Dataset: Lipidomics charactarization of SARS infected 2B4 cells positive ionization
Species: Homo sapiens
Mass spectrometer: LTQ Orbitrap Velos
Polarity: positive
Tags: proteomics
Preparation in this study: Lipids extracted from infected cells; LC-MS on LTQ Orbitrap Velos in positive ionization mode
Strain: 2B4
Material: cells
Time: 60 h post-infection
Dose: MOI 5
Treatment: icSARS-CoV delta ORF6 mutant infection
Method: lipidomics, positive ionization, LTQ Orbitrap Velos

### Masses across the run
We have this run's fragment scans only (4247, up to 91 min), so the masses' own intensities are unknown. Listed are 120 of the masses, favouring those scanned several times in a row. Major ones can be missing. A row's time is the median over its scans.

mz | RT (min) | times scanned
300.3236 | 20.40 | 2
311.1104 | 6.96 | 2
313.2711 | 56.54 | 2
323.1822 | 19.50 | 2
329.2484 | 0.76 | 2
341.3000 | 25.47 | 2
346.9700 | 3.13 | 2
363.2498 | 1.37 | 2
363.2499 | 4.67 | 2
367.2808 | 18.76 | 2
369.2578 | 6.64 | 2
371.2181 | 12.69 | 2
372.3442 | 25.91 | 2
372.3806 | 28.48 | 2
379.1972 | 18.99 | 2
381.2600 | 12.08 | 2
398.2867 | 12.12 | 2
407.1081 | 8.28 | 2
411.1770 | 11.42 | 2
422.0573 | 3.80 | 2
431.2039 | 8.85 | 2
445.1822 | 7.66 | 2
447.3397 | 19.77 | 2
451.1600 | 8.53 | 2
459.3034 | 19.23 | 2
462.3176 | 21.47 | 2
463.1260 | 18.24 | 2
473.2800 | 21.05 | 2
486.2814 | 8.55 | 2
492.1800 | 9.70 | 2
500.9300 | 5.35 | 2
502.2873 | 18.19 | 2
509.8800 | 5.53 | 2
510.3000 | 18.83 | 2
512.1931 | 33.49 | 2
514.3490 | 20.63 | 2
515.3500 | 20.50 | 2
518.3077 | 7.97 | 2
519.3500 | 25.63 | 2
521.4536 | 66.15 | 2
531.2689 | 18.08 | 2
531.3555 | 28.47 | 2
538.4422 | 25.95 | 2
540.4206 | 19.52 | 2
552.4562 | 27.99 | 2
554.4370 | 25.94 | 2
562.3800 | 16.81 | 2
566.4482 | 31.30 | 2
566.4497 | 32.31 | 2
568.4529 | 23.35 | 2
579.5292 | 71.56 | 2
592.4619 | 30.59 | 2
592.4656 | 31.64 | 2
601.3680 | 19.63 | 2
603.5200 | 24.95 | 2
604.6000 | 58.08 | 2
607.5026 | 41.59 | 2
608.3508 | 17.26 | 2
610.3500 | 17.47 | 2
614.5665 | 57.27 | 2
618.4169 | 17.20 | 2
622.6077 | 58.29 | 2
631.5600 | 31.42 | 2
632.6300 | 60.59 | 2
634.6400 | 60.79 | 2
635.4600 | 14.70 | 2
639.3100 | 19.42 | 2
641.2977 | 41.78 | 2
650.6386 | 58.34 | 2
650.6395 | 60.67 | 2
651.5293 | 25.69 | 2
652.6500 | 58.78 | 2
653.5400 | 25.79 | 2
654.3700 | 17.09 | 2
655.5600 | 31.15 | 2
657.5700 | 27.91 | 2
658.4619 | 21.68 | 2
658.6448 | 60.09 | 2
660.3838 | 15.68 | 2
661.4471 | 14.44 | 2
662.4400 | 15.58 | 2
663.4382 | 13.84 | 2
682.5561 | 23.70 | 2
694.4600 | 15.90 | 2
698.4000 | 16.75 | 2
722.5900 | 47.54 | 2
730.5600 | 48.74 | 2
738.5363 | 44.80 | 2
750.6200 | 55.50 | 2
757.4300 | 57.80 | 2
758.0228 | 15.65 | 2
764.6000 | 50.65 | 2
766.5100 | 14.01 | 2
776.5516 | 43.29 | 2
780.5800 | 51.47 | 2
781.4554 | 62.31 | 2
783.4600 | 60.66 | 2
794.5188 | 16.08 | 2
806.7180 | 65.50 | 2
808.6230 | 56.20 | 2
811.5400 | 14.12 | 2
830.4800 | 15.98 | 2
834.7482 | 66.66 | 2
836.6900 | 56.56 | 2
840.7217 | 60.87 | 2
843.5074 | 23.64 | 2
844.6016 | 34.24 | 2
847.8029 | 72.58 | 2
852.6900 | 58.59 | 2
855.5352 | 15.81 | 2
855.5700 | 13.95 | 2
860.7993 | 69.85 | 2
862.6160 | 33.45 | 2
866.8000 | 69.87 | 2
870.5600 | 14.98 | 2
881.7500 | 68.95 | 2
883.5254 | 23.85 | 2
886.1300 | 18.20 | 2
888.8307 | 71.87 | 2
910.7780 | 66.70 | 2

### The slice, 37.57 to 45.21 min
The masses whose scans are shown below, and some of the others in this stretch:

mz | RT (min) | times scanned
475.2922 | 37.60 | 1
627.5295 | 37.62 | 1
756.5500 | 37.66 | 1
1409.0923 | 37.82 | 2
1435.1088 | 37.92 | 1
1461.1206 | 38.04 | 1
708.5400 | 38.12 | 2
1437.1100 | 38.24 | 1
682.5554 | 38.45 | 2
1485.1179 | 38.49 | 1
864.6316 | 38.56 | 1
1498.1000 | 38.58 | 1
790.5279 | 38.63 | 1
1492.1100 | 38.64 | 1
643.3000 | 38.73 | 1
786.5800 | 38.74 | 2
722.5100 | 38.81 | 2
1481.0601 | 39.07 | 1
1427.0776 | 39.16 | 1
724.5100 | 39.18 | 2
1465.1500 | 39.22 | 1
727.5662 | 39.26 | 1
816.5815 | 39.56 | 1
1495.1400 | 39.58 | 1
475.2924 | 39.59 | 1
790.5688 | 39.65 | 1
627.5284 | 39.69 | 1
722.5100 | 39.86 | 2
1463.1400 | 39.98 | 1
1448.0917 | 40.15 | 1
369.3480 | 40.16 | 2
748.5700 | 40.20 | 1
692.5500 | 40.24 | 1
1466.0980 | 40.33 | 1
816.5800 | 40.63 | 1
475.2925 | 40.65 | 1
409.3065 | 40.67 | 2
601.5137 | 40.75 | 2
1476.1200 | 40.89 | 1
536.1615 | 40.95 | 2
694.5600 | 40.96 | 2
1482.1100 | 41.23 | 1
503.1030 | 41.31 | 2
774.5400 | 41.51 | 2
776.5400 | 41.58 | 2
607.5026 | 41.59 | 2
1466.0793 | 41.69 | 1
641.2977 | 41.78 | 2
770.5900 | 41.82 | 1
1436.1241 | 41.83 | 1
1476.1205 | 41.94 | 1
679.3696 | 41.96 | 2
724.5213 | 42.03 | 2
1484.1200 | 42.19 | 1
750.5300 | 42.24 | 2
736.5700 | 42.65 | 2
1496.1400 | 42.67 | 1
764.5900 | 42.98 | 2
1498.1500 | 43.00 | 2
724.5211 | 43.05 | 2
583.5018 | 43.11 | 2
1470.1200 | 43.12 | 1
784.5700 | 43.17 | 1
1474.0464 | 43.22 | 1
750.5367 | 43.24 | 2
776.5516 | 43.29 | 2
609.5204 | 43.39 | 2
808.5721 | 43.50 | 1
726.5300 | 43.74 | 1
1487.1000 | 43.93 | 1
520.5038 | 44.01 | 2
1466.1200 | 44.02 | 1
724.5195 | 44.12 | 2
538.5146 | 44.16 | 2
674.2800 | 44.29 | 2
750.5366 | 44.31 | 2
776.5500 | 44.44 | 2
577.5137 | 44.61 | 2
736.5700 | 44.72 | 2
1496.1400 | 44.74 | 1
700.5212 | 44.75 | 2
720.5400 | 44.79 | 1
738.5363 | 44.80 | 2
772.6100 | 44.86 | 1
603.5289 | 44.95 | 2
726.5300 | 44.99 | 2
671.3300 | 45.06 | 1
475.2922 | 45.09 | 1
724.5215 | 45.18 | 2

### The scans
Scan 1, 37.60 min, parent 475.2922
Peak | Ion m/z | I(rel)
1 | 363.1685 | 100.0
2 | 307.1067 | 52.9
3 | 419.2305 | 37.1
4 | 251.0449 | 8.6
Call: Ion C28H44O4P+, likely [M+H]+ of C28H43O4P; structure open. Class: Organic phosphoric acids and derivatives.
Fragment ions: 251.0449 C12H12O4P+ | 307.1067 C16H20O4P+ | 363.1685 C20H28O4P+ | 419.2305 C24H36O4P+ (C4H8 lost)
Ranked candidates for C28H43O4P [M+H]+: bis(2,4-ditert-butylphenyl) hydrogen phosphate, CC(C)(C)c1ccc(OP(=O)(O)Oc2ccc(C(C)(C)C)cc2C(C)(C)C)c(C(C)(C)C)c1 (0.36) | something else (0.64)

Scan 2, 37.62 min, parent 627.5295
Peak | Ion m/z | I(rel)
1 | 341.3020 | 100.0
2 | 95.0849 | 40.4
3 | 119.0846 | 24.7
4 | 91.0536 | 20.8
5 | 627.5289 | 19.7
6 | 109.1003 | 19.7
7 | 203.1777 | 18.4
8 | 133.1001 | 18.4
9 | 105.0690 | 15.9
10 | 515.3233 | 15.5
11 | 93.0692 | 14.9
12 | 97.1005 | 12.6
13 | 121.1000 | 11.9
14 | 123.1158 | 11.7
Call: Ion C41H71O4+, likely [M+H-H2O]+ of C41H72O5; structure open.
Fragment ions: 91.0536 C7H7+ | 93.0692 C7H9+ | 95.0849 C7H11+ | 97.1005 C7H13+ | 105.0690 C8H9+ | 109.1003 C8H13+ | 119.0846 C9H11+ | 121.1000 C9H13+ | 123.1158 C9H15+ | 133.1001 C10H13+ | 203.1777 C15H23+ | 341.3020 C21H41O3+ | 627.5289 C41H71O4+ precursor

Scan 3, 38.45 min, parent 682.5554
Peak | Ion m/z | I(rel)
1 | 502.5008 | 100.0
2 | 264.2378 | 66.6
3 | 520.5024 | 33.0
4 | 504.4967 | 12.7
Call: Likely inorganic or metal-containing ion.

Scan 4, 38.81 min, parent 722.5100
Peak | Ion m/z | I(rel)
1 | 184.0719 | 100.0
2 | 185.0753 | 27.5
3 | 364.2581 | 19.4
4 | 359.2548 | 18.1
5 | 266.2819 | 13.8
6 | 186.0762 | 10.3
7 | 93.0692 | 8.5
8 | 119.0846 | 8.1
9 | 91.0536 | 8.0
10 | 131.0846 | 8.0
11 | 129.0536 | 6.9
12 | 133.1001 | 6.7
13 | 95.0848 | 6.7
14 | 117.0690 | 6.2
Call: The ion is C41H73NO7P+. Class: Glycerophospholipids.
Fragment ions: 91.0536 C7H7+ | 93.0692 C7H9+ | 95.0848 C7H11+ | 117.0690 C9H9+ | 119.0846 C9H11+ | 129.0536 C6H9O3+ | 131.0846 C10H11+ | 133.1001 C10H13+ | 184.0719 C5H15NO4P+ | 266.2819 C18H36N+ | 359.2548 C23H35O3+ | 364.2581 C18H39NO4P+

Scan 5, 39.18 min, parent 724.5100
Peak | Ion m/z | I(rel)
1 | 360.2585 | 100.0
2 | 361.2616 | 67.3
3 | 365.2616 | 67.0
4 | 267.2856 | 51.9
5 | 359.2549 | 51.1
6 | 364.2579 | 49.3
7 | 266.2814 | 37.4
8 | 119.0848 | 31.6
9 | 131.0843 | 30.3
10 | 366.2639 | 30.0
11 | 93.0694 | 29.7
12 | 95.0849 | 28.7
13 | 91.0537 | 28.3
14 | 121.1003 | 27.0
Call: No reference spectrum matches. Formula: undetermined. Low-mass fragments fit 131.0843 C10H11+, 121.1003 C9H13+, 119.0848 C9H11+, 95.0849 C7H11+, 93.0694 C7H9+, 91.0537 C7H7+. Possible markers: 91.0537 (benzyl or tropylium).

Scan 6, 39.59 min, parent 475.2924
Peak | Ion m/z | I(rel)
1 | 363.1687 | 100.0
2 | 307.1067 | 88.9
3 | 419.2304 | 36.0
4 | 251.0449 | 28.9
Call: Ion C28H44O4P+, likely [M+H]+ of C28H43O4P; structure open. Class: Organic phosphoric acids and derivatives.
Fragment ions: 251.0449 C12H12O4P+ | 307.1067 C16H20O4P+ | 363.1687 C20H28O4P+ | 419.2304 C24H36O4P+ (C4H8 lost)
Ranked candidates for C28H43O4P [M+H]+: bis(2,4-ditert-butylphenyl) hydrogen phosphate, CC(C)(C)c1ccc(OP(=O)(O)Oc2ccc(C(C)(C)C)cc2C(C)(C)C)c(C(C)(C)C)c1 (0.36) | something else (0.64)

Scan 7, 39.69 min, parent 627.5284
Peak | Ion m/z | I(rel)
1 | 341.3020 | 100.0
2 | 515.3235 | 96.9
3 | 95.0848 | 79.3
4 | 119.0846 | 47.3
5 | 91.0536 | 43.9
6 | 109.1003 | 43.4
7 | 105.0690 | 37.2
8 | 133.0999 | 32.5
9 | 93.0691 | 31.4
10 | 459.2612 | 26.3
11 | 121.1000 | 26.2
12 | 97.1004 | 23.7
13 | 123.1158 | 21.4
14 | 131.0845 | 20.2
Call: Ion C41H71O4+, likely [M+H-H2O]+ of C41H72O5; structure open.
Fragment ions: 91.0536 C7H7+ | 93.0691 C7H9+ | 95.0848 C7H11+ | 97.1004 C7H13+ | 105.0690 C8H9+ | 109.1003 C8H13+ | 119.0846 C9H11+ | 121.1000 C9H13+ | 123.1158 C9H15+ | 131.0845 C10H11+ | 133.0999 C10H13+ | 341.3020 C21H41O3+

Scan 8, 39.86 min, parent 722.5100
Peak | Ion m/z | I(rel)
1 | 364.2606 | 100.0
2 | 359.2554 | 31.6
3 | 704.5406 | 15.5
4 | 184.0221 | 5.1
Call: Tentative composition C41H73NO7P+. Class: Glycerophospholipids.
Fragment ions: 359.2554 C23H35O3+ | 364.2606 C25H34NO+

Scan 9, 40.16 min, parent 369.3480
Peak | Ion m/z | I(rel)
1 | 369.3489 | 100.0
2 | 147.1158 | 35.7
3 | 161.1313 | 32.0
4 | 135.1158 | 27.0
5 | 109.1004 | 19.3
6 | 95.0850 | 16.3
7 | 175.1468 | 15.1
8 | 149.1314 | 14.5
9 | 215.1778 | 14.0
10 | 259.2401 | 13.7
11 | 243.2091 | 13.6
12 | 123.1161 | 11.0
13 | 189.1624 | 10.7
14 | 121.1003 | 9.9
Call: The ion is C27H45+. Class: Steroids and steroid derivatives.
Fragment ions: 95.0850 C7H11+ | 109.1004 C8H13+ | 121.1003 C9H13+ | 123.1161 C9H15+ | 135.1158 C10H15+ | 147.1158 C11H15+ | 149.1314 C11H17+ | 161.1313 C12H17+ | 175.1468 C13H19+ | 189.1624 C14H21+ | 215.1778 C16H23+ | 243.2091 C18H27+ | 259.2401 C19H31+ | 369.3489 C27H45+ precursor

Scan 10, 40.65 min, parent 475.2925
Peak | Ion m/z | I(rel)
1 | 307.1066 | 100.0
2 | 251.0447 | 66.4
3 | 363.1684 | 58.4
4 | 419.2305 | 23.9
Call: Ion C28H44O4P+, likely [M+H]+ of C28H43O4P; structure open. Class: Organic phosphoric acids and derivatives.
Fragment ions: 251.0447 C12H12O4P+ | 307.1066 C16H20O4P+ | 363.1684 C20H28O4P+ | 419.2305 C24H36O4P+ (C4H8 lost)
Ranked candidates for C28H43O4P [M+H]+: bis(2,4-ditert-butylphenyl) hydrogen phosphate, CC(C)(C)c1ccc(OP(=O)(O)Oc2ccc(C(C)(C)C)cc2C(C)(C)C)c(C(C)(C)C)c1 (0.36) | something else (0.64)

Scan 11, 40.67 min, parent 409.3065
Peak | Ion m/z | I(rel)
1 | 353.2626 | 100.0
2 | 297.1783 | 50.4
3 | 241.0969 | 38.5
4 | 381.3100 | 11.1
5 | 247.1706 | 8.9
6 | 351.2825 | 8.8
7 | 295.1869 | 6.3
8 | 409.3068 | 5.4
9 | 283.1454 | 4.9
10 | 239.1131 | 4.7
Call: Tentative composition C28H41O2+. A better scan would help confirm this. Much of the strong signal is not assigned to this ion.

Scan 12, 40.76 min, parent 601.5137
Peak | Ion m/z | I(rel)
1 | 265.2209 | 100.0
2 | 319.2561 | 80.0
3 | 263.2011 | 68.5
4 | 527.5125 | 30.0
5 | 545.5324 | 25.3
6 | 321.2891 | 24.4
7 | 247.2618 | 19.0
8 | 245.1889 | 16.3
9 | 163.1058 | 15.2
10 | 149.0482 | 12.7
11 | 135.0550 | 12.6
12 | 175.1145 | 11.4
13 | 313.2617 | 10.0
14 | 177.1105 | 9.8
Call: Tentative composition C39H69O4+. A better scan would help confirm this.

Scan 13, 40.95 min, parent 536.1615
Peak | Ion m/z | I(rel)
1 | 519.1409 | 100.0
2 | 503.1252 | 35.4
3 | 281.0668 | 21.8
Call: Likely siloxane background ion. A better scan would help confirm this.

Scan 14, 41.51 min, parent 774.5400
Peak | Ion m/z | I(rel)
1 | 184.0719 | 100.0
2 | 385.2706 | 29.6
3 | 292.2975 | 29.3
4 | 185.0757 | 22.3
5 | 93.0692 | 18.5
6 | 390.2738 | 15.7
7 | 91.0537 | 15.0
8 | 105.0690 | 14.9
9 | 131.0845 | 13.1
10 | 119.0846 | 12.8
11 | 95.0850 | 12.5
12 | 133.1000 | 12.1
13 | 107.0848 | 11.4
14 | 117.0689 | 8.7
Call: The ion is C45H77NO7P+. Class: Glycerophospholipids.
Fragment ions: 91.0537 C7H7+ | 93.0692 C7H9+ | 95.0850 C7H11+ | 105.0690 C8H9+ | 107.0848 C8H11+ | 117.0689 C9H9+ | 119.0846 C9H11+ | 131.0845 C10H11+ | 133.1000 C10H13+ | 184.0719 C5H15NO4P+ | 292.2975 C20H38N+ | 385.2706 C25H37O3+ | 390.2738 C20H41NO4P+

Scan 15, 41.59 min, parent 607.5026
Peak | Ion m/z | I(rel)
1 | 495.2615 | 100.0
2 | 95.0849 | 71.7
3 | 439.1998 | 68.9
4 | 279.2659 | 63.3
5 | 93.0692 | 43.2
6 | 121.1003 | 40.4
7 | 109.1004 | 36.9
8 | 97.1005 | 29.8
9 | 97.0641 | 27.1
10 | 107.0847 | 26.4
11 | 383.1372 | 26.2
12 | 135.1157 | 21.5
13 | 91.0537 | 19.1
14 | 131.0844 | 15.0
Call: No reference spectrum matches. Formula: undetermined. Low-mass fragments fit 135.1157 C10H15+, 131.0844 C10H11+, 121.1003 C9H13+, 109.1004 C8H13+, 107.0847 C8H11+, 97.1005 C7H13+, 97.0641 C6H9O+, 95.0849 C7H11+, 93.0692 C7H9+, 91.0537 C7H7+. Possible markers: 91.0537 (benzyl or tropylium).

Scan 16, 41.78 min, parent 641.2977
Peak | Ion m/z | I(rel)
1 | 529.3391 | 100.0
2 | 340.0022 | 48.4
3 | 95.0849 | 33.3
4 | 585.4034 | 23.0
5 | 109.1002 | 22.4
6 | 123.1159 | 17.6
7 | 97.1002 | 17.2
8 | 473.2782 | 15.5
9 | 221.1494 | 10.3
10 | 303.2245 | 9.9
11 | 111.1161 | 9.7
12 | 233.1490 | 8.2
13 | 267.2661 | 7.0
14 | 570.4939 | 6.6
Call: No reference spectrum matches. Formula: undetermined. Low-mass fragments fit 123.1159 C9H15+, 111.1161 C8H15+, 109.1002 C8H13+, 97.1002 C7H13+, 95.0849 C7H11+.

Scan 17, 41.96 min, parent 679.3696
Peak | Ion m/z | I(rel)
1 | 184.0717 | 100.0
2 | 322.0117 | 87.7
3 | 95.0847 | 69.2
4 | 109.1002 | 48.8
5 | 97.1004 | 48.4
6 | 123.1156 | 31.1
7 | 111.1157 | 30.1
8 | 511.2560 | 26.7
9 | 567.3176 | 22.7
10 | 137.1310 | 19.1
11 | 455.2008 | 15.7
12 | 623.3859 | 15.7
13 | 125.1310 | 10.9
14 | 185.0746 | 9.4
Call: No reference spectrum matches. Formula: undetermined. Low-mass fragments fit 137.1310 C10H17+, 125.1310 C9H17+, 123.1156 C9H15+, 111.1157 C8H15+, 109.1002 C8H13+, 97.1004 C7H13+, 95.0847 C7H11+.

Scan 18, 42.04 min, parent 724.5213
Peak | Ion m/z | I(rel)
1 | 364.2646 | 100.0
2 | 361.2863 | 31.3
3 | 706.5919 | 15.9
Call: Tentative composition C41H75NO7P+.

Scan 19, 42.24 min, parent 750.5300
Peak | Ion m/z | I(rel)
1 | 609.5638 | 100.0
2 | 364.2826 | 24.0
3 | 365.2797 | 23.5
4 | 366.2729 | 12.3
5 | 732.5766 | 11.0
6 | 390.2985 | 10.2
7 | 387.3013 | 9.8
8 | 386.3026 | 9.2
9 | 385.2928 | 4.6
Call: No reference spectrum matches. Tentative formulas, best first: C39H76NO12+, score 0.58. The first would be C39H75NO12 as [M+H]+. Assuming C39H76NO12+: assigned product ions: 390.2985 C24H40NO3+, 387.3013 C29H39+, 386.3026 C25H40NO2+, 385.2928 C22H41O5+, 365.2797 C26H37O+, 364.2826 C22H38NO3+.

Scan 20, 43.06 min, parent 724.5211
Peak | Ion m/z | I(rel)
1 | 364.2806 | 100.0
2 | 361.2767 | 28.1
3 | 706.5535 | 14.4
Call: Tentative composition C41H75NO7P+. A better scan would help confirm this.
Fragment ions: 364.2806 C22H38NO3+

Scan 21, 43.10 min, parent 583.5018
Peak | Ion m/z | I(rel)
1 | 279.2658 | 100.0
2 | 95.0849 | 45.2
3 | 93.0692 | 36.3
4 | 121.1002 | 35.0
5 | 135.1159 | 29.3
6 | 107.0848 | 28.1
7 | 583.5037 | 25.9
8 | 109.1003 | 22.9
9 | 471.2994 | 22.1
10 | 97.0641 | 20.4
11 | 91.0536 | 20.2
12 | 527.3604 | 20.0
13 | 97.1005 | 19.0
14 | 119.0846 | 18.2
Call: Tentative composition C39H67O3+.
Fragment ions: 91.0536 C7H7+ | 93.0692 C7H9+ | 95.0849 C7H11+ | 97.0641 C6H9O+ | 97.1005 C7H13+ | 107.0848 C8H11+ | 109.1003 C8H13+ | 119.0846 C9H11+ | 121.1002 C9H13+ | 135.1159 C10H15+ | 279.2658 C19H35O+ | 583.5037 C39H67O3+ precursor

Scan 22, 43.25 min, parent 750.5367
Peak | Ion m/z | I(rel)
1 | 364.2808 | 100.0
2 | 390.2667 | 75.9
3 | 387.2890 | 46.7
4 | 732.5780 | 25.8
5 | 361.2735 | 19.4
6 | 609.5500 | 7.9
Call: Tentative composition C43H77NO7P+. Class: Glycerophospholipids.
Fragment ions: 361.2735 C26H35N+• | 364.2808 C22H38NO3+ | 387.2890 C28H37N+•

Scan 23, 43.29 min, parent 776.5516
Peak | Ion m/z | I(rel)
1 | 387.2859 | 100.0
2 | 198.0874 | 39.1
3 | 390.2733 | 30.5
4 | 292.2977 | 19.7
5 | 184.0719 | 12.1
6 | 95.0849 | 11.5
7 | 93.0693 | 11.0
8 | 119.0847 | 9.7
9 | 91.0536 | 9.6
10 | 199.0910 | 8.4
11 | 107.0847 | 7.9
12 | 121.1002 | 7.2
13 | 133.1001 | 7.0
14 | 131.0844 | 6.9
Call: The ion is C45H79NO7P+. Class: Glycerophospholipids.
Fragment ions: 91.0536 C7H7+ | 93.0693 C7H9+ | 95.0849 C7H11+ | 107.0847 C8H11+ | 119.0847 C9H11+ | 121.1002 C9H13+ | 131.0844 C10H11+ | 133.1001 C10H13+ | 184.0719 C5H15NO4P+ | 198.0874 C6H17NO4P+ | 292.2977 C20H38N+ | 387.2859 C25H39O3+ | 390.2733 C20H41NO4P+

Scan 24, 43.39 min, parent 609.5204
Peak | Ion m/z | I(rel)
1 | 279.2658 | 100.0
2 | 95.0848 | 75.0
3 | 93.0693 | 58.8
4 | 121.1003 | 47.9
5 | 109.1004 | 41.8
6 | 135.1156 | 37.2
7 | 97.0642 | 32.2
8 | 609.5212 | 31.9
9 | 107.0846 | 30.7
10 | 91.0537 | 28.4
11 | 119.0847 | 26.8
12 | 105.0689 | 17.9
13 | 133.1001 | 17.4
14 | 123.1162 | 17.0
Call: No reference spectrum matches. Tentative formulas, best first: C41H69O3+, score 0.62. The first would be C41H68O3 as [M+H]+. Assuming C41H69O3+: fragments: 279.2658 C19H35O+, 135.1156 C10H15+, 133.1001 C10H13+, 123.1162 C9H15+, 121.1003 C9H13+, 119.0847 C9H11+, 109.1004 C8H13+, 107.0846 C8H11+, 105.0689 C8H9+, 97.0642 C6H9O+, 95.0848 C7H11+, 93.0693 C7H9+, 91.0537 C7H7+.

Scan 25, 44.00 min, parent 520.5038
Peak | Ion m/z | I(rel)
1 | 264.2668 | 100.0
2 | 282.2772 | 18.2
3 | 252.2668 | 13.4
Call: Tentatively the lipid Cer 34:1;O2 (C34H67NO3, [M+H-H2O]+).
Fragment ions: 252.2668 C17H34N+ | 264.2668 C18H34N+ | 282.2772 C18H36NO+

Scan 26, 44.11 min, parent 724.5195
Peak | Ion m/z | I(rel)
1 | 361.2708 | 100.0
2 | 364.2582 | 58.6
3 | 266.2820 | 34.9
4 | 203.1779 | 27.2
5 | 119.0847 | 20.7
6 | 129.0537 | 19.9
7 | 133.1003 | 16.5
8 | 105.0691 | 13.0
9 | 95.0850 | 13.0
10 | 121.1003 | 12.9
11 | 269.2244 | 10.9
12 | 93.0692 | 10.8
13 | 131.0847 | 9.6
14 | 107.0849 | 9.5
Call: The ion is C41H75NO7P+. Class: Glycerophospholipids.
Fragment ions: 93.0692 C7H9+ | 95.0850 C7H11+ | 105.0691 C8H9+ | 107.0849 C8H11+ | 119.0847 C9H11+ | 121.1003 C9H13+ | 129.0537 C6H9O3+ | 131.0847 C10H11+ | 133.1003 C10H13+ | 203.1779 C15H23+ | 266.2820 C18H36N+ | 269.2244 C20H29+ | 361.2708 C23H37O3+ | 364.2582 C18H39NO4P+

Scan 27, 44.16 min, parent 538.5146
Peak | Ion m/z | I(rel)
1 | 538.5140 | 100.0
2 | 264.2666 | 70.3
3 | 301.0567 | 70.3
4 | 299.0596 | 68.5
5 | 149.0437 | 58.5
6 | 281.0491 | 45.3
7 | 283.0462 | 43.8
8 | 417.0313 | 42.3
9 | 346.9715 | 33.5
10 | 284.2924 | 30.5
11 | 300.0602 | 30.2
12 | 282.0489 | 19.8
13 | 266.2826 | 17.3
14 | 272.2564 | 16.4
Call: Lipid: Cer 18:1;O2/16:0 (C34H67NO3, [M+H]+). Double-bond positions are not determined.
Fragment ions: 264.2666 C18H34N+ | 266.2826 C18H36N+ | 272.2564 C16H34NO2+ | 284.2924 C18H38NO+ | 538.5140 C34H68NO3+ precursor

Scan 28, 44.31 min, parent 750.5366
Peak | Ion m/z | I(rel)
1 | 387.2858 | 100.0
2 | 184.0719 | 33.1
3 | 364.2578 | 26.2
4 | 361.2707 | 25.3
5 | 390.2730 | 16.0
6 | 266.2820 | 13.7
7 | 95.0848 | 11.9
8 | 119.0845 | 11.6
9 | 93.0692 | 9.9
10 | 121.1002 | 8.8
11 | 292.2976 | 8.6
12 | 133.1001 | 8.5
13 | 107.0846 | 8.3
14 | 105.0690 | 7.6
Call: The ion is C43H77NO7P+. Class: Glycerophospholipids.
Fragment ions: 93.0692 C7H9+ | 95.0848 C7H11+ | 105.0690 C8H9+ | 107.0846 C8H11+ | 119.0845 C9H11+ | 121.1002 C9H13+ | 133.1001 C10H13+ | 184.0719 C5H15NO4P+ | 266.2820 C18H36N+ | 292.2976 C20H38N+ | 361.2707 C23H37O3+ | 364.2578 C18H39NO4P+ | 387.2858 C25H39O3+ | 390.2730 C20H41NO4P+

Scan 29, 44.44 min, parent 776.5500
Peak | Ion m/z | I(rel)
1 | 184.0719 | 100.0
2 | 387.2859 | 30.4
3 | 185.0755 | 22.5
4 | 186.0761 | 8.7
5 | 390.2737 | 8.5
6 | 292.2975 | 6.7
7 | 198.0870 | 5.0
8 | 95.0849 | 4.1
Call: The ion is C45H79NO7P+. Class: Glycerophospholipids.
Fragment ions: 95.0849 C7H11+ | 184.0719 C5H15NO4P+ | 198.0870 C6H17NO4P+ | 292.2975 C20H38N+ | 387.2859 C25H39O3+ | 390.2737 C20H41NO4P+

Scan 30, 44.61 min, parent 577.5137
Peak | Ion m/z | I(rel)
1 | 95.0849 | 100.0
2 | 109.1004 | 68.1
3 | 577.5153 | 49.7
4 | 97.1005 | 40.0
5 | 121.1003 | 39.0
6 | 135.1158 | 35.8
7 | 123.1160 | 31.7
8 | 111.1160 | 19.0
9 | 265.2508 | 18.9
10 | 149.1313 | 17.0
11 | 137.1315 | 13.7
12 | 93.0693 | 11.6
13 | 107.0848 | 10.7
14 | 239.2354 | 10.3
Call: The ion is C37H69O4+. Class: Glycerolipids.
Fragment ions: 93.0693 C7H9+ | 95.0849 C7H11+ | 97.1005 C7H13+ | 107.0848 C8H11+ | 109.1004 C8H13+ | 111.1160 C8H15+ | 121.1003 C9H13+ | 123.1160 C9H15+ | 135.1158 C10H15+ | 137.1315 C10H17+ | 149.1313 C11H17+ | 239.2354 C16H31O+ | 265.2508 C18H33O+ | 577.5153 C37H69O4+ precursor

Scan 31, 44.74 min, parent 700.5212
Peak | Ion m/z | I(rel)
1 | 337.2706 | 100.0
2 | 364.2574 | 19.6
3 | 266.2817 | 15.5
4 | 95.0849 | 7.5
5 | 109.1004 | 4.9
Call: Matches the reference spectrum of PE O-34:3: C39H74NO7P, ion [M+H]+.
Fragment ions: 95.0849 C7H11+ | 109.1004 C8H13+ | 266.2817 C18H36N+ | 337.2706 C21H37O3+ | 364.2574 C18H39NO4P+

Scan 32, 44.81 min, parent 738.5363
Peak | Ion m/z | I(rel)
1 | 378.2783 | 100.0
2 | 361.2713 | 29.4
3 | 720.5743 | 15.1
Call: Tentative composition C42H77NO7P+. A better scan would help confirm this.

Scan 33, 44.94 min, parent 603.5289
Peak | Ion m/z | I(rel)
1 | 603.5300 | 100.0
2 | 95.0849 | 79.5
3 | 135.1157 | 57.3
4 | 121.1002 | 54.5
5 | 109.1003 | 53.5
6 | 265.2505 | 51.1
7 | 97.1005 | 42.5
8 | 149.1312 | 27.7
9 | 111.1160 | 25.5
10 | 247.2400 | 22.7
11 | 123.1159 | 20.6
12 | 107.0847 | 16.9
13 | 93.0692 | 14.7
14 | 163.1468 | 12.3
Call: Ion C39H71O4+, likely [M+H-H2O]+ of C39H72O5; structure open.
Fragment ions: 93.0692 C7H9+ | 95.0849 C7H11+ | 97.1005 C7H13+ | 107.0847 C8H11+ | 109.1003 C8H13+ | 111.1160 C8H15+ | 121.1002 C9H13+ | 123.1159 C9H15+ | 135.1157 C10H15+ | 149.1312 C11H17+ | 163.1468 C12H19+ | 247.2400 C18H31+ | 265.2505 C18H33O+ | 603.5300 C39H71O4+ precursor

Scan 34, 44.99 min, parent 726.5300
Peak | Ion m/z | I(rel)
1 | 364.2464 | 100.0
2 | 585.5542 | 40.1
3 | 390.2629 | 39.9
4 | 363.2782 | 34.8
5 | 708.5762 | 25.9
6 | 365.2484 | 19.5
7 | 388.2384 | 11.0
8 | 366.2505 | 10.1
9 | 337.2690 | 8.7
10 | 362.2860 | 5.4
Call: Tentatively the lipid PE O-36:5 (C41H74NO7P, [M+H]+). The selected precursor is its M+2 isotope peak.

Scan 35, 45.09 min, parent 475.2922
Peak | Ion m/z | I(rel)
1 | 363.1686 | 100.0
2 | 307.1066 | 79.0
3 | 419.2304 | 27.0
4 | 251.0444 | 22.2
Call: Ion C28H44O4P+, likely [M+H]+ of C28H43O4P; structure open. Class: Organic phosphoric acids and derivatives.
Fragment ions: 251.0444 C12H12O4P+ | 307.1066 C16H20O4P+ | 363.1686 C20H28O4P+ | 419.2304 C24H36O4P+ (C4H8 lost)
Ranked candidates for C28H43O4P [M+H]+: bis(2,4-ditert-butylphenyl) hydrogen phosphate, CC(C)(C)c1ccc(OP(=O)(O)Oc2ccc(C(C)(C)C)cc2C(C)(C)C)c(C(C)(C)C)c1 (0.36) | something else (0.64)

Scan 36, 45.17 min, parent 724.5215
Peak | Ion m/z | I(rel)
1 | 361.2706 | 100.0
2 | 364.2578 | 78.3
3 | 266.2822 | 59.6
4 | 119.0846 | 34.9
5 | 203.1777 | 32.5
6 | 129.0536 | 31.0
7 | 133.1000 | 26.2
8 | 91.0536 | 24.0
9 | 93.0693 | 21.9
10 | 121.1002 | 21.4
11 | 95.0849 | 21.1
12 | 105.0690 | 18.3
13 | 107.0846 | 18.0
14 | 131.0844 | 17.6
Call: The ion is C41H75NO7P+. Class: Glycerophospholipids.
Fragment ions: 91.0536 C7H7+ | 93.0693 C7H9+ | 95.0849 C7H11+ | 105.0690 C8H9+ | 107.0846 C8H11+ | 119.0846 C9H11+ | 121.1002 C9H13+ | 129.0536 C6H9O3+ | 131.0844 C10H11+ | 133.1000 C10H13+ | 203.1777 C15H23+ | 266.2822 C18H36N+ | 361.2706 C23H37O3+ | 364.2578 C18H39NO4P+

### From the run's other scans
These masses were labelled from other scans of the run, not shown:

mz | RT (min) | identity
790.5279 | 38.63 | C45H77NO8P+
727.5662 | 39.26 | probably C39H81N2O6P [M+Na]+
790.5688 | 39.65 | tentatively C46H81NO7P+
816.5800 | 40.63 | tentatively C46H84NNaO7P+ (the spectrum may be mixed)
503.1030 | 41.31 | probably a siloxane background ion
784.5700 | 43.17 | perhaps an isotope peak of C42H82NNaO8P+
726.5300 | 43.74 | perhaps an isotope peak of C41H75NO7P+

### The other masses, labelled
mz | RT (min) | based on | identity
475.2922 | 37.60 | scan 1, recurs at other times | probably C28H43O4P [M+H]+ (perhaps background, or a peak's tail)
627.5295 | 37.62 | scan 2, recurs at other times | probably C41H72O5 [M+H-H2O]+ (perhaps background, or a peak's tail)
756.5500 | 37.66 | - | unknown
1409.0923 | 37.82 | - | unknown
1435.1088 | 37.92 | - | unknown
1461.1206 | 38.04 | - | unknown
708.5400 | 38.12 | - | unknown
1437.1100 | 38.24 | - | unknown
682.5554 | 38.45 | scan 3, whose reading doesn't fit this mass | unknown
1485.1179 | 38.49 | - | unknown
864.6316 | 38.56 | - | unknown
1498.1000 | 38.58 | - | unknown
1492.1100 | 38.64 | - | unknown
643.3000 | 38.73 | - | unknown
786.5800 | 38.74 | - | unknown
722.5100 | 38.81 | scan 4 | C41H73NO7P+
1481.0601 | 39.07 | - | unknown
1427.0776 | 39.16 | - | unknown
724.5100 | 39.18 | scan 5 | unknown
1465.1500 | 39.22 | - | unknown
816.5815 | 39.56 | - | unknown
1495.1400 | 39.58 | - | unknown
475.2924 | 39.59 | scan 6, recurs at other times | probably C28H43O4P [M+H]+ (perhaps background, or a peak's tail)
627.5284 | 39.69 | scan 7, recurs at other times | probably C41H72O5 [M+H-H2O]+ (perhaps background, or a peak's tail)
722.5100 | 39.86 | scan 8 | tentatively C41H73NO7P+
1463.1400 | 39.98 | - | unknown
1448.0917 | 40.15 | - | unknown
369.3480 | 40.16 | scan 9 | C27H45+
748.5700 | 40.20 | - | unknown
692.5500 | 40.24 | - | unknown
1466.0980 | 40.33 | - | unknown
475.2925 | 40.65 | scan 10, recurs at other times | probably C28H43O4P [M+H]+ (perhaps background, or a peak's tail)
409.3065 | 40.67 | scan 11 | tentatively C28H41O2+ (the spectrum may be mixed)
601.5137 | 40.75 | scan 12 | tentatively C39H69O4+
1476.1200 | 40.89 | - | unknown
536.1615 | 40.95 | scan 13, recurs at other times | probably a siloxane background ion (perhaps background, or a peak's tail)
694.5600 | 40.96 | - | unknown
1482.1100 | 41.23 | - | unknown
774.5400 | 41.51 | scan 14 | C45H77NO7P+
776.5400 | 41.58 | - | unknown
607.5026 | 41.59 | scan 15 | unknown
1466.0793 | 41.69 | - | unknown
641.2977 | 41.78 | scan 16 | unknown
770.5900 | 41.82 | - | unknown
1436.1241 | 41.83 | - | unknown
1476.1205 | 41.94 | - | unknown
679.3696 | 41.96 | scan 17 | unknown
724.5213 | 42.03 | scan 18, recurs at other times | tentatively C41H75NO7P+ (perhaps background, or a peak's tail)
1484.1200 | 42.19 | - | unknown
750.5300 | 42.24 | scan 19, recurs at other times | unknown (perhaps background, or a peak's tail)
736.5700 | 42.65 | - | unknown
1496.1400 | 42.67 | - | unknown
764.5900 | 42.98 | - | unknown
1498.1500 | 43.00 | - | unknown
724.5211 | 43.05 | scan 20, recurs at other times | tentatively C41H75NO7P+ (perhaps background, or a peak's tail)
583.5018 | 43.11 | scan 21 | tentatively C39H67O3+
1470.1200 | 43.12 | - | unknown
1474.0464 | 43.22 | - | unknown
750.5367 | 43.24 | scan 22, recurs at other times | tentatively C43H77NO7P+ (perhaps background, or a peak's tail)
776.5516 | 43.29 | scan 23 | C45H79NO7P+
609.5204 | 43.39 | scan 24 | unknown
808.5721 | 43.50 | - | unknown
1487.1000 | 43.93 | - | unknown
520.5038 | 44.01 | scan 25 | tentatively Cer 34:1;O2, C34H67NO3 [M+H-H2O]+
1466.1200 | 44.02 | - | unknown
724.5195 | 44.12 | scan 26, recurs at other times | C41H75NO7P+ (perhaps background, or a peak's tail)
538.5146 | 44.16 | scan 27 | Cer 18:1;O2/16:0, C34H67NO3 [M+H]+
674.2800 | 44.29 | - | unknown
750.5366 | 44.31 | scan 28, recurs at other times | C43H77NO7P+ (perhaps background, or a peak's tail)
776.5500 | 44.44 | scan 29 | C45H79NO7P+
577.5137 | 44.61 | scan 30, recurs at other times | C37H69O4+ (perhaps background, or a peak's tail)
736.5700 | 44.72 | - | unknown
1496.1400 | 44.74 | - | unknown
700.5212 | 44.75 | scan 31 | putatively PE O-34:3, C39H74NO7P [M+H]+
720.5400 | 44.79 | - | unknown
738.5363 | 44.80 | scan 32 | tentatively C42H77NO7P+
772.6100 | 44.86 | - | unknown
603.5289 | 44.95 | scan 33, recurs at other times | probably C39H72O5 [M+H-H2O]+ (perhaps background, or a peak's tail)
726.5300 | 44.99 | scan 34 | perhaps an isotope peak of C41H75NO7P+
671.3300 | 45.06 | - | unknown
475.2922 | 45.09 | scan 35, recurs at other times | probably C28H43O4P [M+H]+ (perhaps background, or a peak's tail)
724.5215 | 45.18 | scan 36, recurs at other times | C41H75NO7P+ (perhaps background, or a peak's tail)